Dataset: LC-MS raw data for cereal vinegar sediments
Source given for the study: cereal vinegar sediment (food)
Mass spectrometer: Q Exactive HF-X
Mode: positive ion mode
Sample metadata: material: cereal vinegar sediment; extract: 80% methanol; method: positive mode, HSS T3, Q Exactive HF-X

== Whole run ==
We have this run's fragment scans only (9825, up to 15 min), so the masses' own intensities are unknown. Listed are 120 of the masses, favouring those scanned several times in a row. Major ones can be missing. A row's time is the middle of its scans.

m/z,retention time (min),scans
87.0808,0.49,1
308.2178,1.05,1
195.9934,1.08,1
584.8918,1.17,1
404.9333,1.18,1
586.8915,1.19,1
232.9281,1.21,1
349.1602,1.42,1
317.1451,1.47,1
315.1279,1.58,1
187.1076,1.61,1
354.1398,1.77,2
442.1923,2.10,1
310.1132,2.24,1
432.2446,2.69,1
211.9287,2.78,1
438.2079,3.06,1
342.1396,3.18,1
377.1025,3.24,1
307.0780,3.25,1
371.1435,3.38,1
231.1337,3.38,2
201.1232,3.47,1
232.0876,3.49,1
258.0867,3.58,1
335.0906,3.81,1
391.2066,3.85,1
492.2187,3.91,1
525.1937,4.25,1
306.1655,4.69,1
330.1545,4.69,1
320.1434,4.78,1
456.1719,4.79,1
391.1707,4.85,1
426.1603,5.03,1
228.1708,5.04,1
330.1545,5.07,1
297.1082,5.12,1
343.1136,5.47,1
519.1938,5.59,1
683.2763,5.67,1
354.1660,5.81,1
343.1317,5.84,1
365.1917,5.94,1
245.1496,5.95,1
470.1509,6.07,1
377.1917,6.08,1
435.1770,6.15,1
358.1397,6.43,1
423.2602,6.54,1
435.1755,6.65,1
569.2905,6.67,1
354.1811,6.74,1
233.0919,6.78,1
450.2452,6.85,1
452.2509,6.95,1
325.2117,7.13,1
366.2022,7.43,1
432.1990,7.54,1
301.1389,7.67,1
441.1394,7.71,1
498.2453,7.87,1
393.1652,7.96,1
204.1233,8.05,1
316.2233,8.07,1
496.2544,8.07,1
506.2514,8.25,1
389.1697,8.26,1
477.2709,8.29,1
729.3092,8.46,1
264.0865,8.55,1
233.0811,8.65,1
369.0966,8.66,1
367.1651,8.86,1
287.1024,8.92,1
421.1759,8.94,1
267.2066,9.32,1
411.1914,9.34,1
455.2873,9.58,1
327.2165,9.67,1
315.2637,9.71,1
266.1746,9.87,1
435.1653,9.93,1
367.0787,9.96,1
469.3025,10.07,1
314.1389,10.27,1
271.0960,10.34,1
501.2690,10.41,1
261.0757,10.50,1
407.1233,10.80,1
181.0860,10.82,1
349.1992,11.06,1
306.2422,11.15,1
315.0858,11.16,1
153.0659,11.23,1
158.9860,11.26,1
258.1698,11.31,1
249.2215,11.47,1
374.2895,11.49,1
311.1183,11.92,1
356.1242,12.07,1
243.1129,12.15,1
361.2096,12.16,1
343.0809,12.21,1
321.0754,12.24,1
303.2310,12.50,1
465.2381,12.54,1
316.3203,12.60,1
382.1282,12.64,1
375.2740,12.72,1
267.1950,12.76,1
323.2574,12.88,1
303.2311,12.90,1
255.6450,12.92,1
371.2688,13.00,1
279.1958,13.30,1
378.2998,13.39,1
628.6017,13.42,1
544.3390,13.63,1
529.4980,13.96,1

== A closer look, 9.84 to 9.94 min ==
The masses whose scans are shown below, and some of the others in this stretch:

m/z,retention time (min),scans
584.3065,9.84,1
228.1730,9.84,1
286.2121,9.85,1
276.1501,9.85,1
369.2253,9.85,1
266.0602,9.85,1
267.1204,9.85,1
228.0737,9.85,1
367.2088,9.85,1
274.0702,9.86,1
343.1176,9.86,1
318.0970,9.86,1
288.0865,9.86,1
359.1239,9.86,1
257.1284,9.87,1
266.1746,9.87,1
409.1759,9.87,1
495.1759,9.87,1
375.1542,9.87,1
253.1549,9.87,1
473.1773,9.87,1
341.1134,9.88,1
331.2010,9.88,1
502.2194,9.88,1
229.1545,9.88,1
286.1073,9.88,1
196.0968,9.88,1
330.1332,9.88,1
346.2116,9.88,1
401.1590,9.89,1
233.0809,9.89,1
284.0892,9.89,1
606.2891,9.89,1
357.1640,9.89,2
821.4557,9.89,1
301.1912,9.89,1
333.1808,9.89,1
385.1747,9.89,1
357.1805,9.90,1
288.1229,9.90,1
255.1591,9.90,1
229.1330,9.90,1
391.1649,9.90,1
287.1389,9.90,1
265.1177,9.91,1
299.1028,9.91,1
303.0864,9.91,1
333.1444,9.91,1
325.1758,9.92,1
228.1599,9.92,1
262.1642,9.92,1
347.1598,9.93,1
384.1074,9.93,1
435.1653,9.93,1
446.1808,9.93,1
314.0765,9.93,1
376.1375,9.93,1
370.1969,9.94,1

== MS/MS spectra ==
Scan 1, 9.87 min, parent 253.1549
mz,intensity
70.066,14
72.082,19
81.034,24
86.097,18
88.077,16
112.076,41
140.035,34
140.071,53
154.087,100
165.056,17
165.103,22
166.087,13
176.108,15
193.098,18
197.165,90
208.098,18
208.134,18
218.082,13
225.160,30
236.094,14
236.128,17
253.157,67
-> Ion formula probably C13H21N2O3+. (p = 0.59).
Fragment ions: m/z 253.157 C13H21N2O3+ precursor; m/z 225.160 C12H21N2O2+; m/z 208.134 C12H18NO2+; m/z 208.098 C11H14NO3+; m/z 197.165 C11H21N2O+; m/z 193.098 C10H13N2O2+; m/z 176.108 C11H14NO+; m/z 166.087 C9H12NO2+; m/z 165.103 C9H13N2O+; m/z 165.056 C9H9O3+; m/z 154.087 C8H12NO2+; m/z 140.071 C7H10NO2+; m/z 140.035 C6H6NO3+; m/z 112.076 C6H10NO+; m/z 88.077 C4H10NO+; m/z 86.097 C5H12N+; m/z 81.034 C5H5O+; m/z 72.082 C4H10N+; m/z 70.066 C4H8N+

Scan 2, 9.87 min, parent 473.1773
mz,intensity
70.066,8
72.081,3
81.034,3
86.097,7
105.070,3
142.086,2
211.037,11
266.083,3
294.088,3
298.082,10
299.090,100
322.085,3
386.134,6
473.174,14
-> Tentative formulas, best first: C21H33N2O6S2+ 0.13. By mass alone: 86.097 C5H12N+, 70.066 C4H8N+.

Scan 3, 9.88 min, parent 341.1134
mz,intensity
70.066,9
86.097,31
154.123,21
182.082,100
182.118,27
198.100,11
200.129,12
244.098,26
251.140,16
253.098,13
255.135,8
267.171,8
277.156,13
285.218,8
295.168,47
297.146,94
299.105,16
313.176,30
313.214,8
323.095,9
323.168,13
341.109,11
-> Ion formula probably C18H17N2O5+. Another ion of the same compound would help confirm this.

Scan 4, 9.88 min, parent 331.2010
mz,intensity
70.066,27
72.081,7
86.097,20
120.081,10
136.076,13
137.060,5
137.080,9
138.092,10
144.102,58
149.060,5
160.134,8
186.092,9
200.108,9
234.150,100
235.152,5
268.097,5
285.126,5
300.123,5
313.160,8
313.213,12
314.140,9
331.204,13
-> Tentative formulas, best first: C19H27N2O3+ 0.55. If right, neutral C19H26N2O3, [M+H]+. Under C19H27N2O3+: peaks explained: 234.150 C14H20NO2+, 200.108 C13H14NO+, 186.092 C12H12NO+, 160.134 C8H18NO2+, 149.060 C9H9O2+, 144.102 C7H14NO2+, 138.092 C8H12NO+, 137.060 C8H9O2+, 136.076 C8H10NO+, 120.081 C8H10N+, 86.097 C5H12N+, 72.081 C4H10N+, 70.066 C4H8N+.

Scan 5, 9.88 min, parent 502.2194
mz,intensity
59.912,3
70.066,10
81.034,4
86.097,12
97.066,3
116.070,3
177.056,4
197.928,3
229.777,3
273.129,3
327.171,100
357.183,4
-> By mass alone: 86.097 C5H12N+, 70.066 C4H8N+.

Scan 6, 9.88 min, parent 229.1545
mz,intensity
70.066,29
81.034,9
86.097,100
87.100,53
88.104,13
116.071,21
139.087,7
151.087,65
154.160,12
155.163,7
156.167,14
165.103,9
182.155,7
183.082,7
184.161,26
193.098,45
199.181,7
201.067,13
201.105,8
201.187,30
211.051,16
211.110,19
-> Likely formula C11H20N2O3 ([M+H]+, ion C11H21N2O3+).

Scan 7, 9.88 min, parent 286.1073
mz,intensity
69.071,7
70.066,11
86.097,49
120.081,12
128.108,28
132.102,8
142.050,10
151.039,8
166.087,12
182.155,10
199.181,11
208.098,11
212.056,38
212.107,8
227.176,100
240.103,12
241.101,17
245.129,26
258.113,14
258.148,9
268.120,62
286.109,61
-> Likely formula C16H15NO4 ([M+H]+, ion C16H16NO4+).

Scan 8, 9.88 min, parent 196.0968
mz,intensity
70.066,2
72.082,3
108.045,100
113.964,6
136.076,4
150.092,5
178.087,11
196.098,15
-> Likely formula C10H13NO3 ([M+H]+, ion C10H14NO3+). (p = 0.86).
Fragment ions: m/z 196.098 C10H14NO3+ precursor; m/z 178.087 C10H12NO2+; m/z 150.092 C9H12NO+; m/z 108.045 C6H6NO+

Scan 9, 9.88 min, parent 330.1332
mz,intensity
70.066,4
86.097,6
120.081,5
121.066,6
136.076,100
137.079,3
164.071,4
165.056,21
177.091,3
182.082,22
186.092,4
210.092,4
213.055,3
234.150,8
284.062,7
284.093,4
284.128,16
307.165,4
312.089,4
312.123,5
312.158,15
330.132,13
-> The ion is C18H20NO5+. (p = 1.00). Class: Carboxylic acids and derivatives.
Fragment ions: m/z 330.132 C18H20NO5+ precursor; m/z 284.093 C16H14NO4+; m/z 182.082 C9H12NO3+; m/z 165.056 C9H9O3+; m/z 136.076 C8H10NO+; m/z 121.066 C8H9O+; m/z 120.081 C8H10N+; m/z 86.097 C5H12N+; m/z 70.066 C4H8N+

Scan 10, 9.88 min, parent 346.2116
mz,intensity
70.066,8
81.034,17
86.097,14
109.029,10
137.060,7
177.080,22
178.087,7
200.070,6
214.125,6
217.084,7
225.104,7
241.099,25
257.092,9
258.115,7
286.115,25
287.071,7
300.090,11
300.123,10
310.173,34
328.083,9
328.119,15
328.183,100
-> By mass alone: 109.029 C6H5O2+, 86.097 C5H12N+, 81.034 C5H5O+, 70.066 C4H8N+.

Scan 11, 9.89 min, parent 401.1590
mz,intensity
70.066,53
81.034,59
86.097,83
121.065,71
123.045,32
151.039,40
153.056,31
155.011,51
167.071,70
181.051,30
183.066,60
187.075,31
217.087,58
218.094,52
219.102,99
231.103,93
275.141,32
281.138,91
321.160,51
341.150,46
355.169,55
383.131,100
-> By mass alone: 153.056 C8H9O3+, 123.045 C7H7O2+, 121.065 C8H9O+, 86.097 C5H12N+, 81.034 C5H5O+, 70.066 C4H8N+. Often a marker: 86.097 (leucine or isoleucine immonium), 70.066 (proline immonium); isomers are possible.

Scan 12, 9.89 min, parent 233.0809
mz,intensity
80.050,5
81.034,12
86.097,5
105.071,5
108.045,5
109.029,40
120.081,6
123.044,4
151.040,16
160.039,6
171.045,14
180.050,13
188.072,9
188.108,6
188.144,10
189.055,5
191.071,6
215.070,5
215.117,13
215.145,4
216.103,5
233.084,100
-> Losses from the precursor: C2H2O to 191.071. By mass alone: 109.029 C6H5O2+, 108.045 C6H6NO+, 105.071 C8H9+, 86.097 C5H12N+, 81.034 C5H5O+, 80.050 C5H6N+.

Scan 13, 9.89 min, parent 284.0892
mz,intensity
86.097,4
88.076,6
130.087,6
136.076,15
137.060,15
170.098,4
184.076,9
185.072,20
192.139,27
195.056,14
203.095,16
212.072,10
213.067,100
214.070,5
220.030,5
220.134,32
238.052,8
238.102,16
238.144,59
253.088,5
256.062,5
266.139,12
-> Likely calcium adduct ion: CaC7H20N2O7+. (p = 0.56)

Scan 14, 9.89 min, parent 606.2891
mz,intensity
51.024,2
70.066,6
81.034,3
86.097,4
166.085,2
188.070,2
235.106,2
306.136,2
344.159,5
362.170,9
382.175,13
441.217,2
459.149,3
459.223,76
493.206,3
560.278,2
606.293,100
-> Likely formula C30H41N5O7 ([M+Na]+, ion C30H41N5NaO7+). (p = 0.96). Class: Polypeptides.
Fragment ions: m/z 606.293 C30H41N5NaO7+ precursor; m/z 493.206 C24H30N4NaO6+; m/z 459.223 C21H32N4NaO6+; m/z 362.170 C16H25N3NaO5+; m/z 344.159 C16H23N3NaO4+; m/z 86.097 C5H12N+; m/z 70.066 C4H8N+

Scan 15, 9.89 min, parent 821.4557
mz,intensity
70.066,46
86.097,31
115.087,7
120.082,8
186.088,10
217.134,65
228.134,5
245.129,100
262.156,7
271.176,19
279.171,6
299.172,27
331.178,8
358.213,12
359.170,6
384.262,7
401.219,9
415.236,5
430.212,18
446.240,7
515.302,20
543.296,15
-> By mass alone: 120.082 C8H10N+, 115.087 C5H11N2O+, 86.097 C5H12N+, 70.066 C4H8N+. Often a marker: 86.097 (leucine or isoleucine immonium), 70.066 (proline immonium); isomers are possible.

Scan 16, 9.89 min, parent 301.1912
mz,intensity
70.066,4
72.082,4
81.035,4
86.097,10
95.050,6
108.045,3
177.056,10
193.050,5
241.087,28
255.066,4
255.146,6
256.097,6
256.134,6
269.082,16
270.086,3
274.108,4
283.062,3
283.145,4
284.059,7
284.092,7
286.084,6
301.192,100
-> Likely metal adduct ion. (p = 0.53)

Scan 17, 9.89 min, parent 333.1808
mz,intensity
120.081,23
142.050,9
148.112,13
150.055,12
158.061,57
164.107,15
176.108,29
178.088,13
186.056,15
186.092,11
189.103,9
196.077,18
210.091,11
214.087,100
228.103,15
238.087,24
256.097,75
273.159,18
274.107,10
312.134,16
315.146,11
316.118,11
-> The ion is C18H25N2O4+. (p = 0.97).
Fragment ions: m/z 256.097 C15H14NO3+; m/z 238.087 C15H12NO2+; m/z 228.103 C14H14NO2+; m/z 214.087 C13H12NO2+; m/z 189.103 C11H13N2O+; m/z 186.092 C12H12NO+; m/z 186.056 C11H8NO2+; m/z 178.088 C10H12NO2+; m/z 176.108 C11H14NO+; m/z 164.107 C10H14NO+; m/z 158.061 C10H8NO+; m/z 150.055 C8H8NO2+; m/z 148.112 C10H14N+; m/z 142.050 C6H8NO3+; m/z 120.081 C8H10N+

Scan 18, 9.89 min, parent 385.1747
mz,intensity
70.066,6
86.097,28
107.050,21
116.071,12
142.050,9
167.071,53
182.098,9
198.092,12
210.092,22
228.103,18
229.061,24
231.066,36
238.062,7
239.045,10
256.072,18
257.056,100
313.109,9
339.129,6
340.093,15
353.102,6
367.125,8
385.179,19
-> By mass alone: 142.050 C6H8NO3+, 116.071 C5H10NO2+, 107.050 C7H7O+, 86.097 C5H12N+, 70.066 C4H8N+. Often a marker: 86.097 (leucine or isoleucine immonium); isomers are possible.

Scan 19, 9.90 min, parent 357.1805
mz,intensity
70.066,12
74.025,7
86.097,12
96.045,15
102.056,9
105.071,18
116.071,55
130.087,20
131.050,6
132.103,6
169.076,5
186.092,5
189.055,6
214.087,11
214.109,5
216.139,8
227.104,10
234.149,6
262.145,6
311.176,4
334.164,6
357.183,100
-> Likely formula C20H24N2O4 ([M+H]+, ion C20H25N2O4+). (p = 0.72).
Fragment ions: m/z 357.183 C20H25N2O4+ precursor; m/z 311.176 C19H23N2O2+; m/z 262.145 C15H20NO3+; m/z 234.149 C14H20NO2+; m/z 227.104 C10H15N2O4+; m/z 216.139 C14H18NO+; m/z 214.109 C10H16NO4+; m/z 214.087 C13H12NO2+; m/z 189.055 C11H9O3+; m/z 186.092 C12H12NO+; m/z 169.076 C11H9N2+; m/z 132.103 C6H14NO2+; m/z 131.050 C9H7O+; m/z 130.087 C6H12NO2+; m/z 116.071 C5H10NO2+; m/z 105.071 C8H9+; m/z 102.056 C4H8NO2+; m/z 96.045 C5H6NO+; m/z 86.097 C5H12N+; m/z 74.025 C2H4NO2+; m/z 70.066 C4H8N+

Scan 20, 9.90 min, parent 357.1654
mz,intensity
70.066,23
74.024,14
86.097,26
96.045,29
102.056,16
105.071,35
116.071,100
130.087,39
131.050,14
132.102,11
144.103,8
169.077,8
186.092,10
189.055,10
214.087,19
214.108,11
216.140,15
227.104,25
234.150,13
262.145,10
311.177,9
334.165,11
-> Ion formula probably C16H25N2O7+. (p = 0.54).
Fragment ions: m/z 262.145 C15H20NO3+; m/z 234.150 C14H20NO2+; m/z 227.104 C10H15N2O4+; m/z 216.140 C14H18NO+; m/z 214.108 C10H16NO4+; m/z 214.087 C13H12NO2+; m/z 189.055 C11H9O3+; m/z 186.092 C12H12NO+; m/z 169.077 C11H9N2+; m/z 144.103 C7H14NO2+; m/z 132.102 C6H14NO2+; m/z 131.050 C9H7O+; m/z 130.087 C6H12NO2+; m/z 116.071 C5H10NO2+; m/z 105.071 C8H9+; m/z 102.056 C4H8NO2+; m/z 96.045 C5H6NO+; m/z 86.097 C5H12N+; m/z 74.024 C2H4NO2+; m/z 70.066 C4H8N+

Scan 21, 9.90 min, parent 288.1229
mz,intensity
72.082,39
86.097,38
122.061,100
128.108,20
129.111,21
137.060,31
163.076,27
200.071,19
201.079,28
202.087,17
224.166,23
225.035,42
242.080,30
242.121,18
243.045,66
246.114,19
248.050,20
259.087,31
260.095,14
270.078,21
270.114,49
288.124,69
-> Likely formula C16H17NO4 ([M+H]+, ion C16H18NO4+). (p = 0.83).
Fragment ions: m/z 288.124 C16H18NO4+ precursor; m/z 270.114 C16H16NO3+; m/z 246.114 C14H16NO3+; m/z 202.087 C12H12NO2+; m/z 201.079 C12H11NO2+•; m/z 200.071 C12H10NO2+; m/z 163.076 C10H11O2+; m/z 137.060 C8H9O2+; m/z 122.061 C7H8NO+; m/z 86.097 C5H12N+; m/z 72.082 C4H10N+

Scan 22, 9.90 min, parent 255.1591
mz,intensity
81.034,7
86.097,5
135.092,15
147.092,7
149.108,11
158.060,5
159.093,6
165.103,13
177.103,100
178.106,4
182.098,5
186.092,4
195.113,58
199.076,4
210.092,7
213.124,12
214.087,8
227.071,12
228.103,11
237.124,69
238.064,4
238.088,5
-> Ion formula probably C14H23O4+. The call may need more than this one scan. Much of the strong signal is not assigned to this ion.

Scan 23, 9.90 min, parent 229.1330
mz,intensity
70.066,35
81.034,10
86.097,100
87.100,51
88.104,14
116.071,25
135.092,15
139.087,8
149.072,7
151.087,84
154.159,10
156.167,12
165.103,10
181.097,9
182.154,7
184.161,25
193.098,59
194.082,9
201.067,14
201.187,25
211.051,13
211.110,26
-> Losses from the precursor: C6H6 to 151.087. By mass alone: 165.103 C9H13N2O+, 154.159 C10H20N+, 151.087 C8H11N2O+, 139.087 C7H11N2O+, 135.092 C8H11N2+, 86.097 C5H12N+, 81.034 C5H5O+, 70.066 C4H8N+. Often a marker: 86.097 (leucine or isoleucine immonium), 70.066 (proline immonium); isomers are possible.

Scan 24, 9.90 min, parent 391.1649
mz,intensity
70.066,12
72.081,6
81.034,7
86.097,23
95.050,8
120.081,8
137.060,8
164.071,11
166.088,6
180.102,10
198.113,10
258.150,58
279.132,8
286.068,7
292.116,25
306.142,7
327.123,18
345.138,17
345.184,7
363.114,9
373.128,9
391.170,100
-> By mass alone: 120.081 C8H10N+, 95.050 C6H7O+, 86.097 C5H12N+, 81.034 C5H5O+, 72.081 C4H10N+, 70.066 C4H8N+. Often a marker: 86.097 (leucine or isoleucine immonium), 70.066 (proline immonium); isomers are possible.

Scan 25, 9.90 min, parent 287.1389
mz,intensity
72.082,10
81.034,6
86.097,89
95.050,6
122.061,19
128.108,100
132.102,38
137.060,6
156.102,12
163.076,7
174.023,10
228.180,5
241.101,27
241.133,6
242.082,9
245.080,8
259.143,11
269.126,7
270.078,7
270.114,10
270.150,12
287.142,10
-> Likely formula C16H18N2O3 ([M+H]+, ion C16H19N2O3+). (p = 0.74).
Fragment ions: m/z 287.142 C16H19N2O3+ precursor; m/z 270.114 C16H16NO3+; m/z 242.082 C14H12NO3+; m/z 163.076 C10H11O2+; m/z 156.102 C8H14NO2+; m/z 137.060 C8H9O2+; m/z 132.102 C6H14NO2+; m/z 128.108 C7H14NO+; m/z 122.061 C7H8NO+; m/z 95.050 C6H7O+; m/z 86.097 C5H12N+; m/z 81.034 C5H5O+; m/z 72.082 C4H10N+

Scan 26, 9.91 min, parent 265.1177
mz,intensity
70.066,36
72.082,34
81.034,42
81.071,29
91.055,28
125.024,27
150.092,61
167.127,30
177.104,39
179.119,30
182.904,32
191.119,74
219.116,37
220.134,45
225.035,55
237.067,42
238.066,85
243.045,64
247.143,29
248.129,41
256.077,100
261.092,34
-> Losses from the precursor: C2H2O3 to 191.119, C3H2O3 to 179.119. By mass alone: 125.024 C6H5O3+, 91.055 C7H7+, 81.071 C6H9+, 81.034 C5H5O+, 72.082 C4H10N+, 70.066 C4H8N+. Often a marker: 91.055 (benzyl or tropylium), 70.066 (proline immonium); isomers are possible.

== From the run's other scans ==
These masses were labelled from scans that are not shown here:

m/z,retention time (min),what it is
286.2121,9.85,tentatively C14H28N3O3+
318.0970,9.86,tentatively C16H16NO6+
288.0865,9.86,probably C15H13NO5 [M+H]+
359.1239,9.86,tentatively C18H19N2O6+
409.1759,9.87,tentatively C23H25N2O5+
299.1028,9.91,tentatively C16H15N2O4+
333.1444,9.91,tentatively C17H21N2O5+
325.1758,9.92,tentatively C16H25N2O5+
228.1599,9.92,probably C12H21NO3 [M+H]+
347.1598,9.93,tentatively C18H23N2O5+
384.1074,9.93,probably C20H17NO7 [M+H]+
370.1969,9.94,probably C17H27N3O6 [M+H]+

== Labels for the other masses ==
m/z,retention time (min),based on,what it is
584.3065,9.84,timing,probably [M+H]+ of the molecule that gives 606.2891 (C30H41N5O7)
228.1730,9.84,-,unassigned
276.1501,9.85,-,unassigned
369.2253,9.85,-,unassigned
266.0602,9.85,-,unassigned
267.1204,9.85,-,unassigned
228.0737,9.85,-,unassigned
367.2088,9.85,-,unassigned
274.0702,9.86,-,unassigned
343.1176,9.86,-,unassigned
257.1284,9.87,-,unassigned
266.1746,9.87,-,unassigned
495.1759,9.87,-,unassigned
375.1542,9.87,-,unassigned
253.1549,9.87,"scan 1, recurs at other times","tentatively C13H21N2O3+ (perhaps background, or a peak's tail)"
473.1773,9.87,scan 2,unassigned
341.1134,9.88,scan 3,tentatively C18H17N2O5+
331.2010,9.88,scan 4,unassigned
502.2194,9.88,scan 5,unassigned
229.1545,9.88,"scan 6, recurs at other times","probably C11H20N2O3 [M+H]+ (perhaps background, or a peak's tail)"
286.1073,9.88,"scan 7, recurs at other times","probably C16H15NO4 [M+H]+ (perhaps background, or a peak's tail)"
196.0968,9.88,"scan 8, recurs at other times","probably C10H13NO3 [M+H]+ (perhaps background, or a peak's tail)"
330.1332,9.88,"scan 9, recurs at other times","C18H20NO5+ (perhaps background, or a peak's tail)"
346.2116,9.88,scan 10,unassigned
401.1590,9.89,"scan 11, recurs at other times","unassigned (perhaps background, or a peak's tail)"
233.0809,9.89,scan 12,unassigned
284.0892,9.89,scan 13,probably a calcium adduct ion
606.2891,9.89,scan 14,probably C30H41N5O7 [M+Na]+
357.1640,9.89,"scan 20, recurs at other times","tentatively C16H25N2O7+ (perhaps background, or a peak's tail)"
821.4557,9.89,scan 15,unassigned
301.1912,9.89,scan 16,probably a metal adduct ion
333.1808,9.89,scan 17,C18H25N2O4+
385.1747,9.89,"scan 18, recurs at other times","unassigned (perhaps background, or a peak's tail)"
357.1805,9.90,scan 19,probably C20H24N2O4 [M+H]+
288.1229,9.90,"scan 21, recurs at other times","probably C16H17NO4 [M+H]+ (perhaps background, or a peak's tail)"
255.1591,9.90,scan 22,tentatively C14H23O4+ (the spectrum may be mixed)
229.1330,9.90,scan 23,unassigned
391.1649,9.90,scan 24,unassigned
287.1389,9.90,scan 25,probably C16H18N2O3 [M+H]+
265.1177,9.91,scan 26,unassigned
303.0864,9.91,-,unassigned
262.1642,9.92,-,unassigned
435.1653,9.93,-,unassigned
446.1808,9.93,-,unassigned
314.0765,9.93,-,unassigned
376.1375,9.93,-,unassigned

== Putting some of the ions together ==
- At 9.89 min, 2 masses probably come from one molecule, C30H41N5O7: 606.2891 [M+Na]+ and 584.3065 [M+H]+.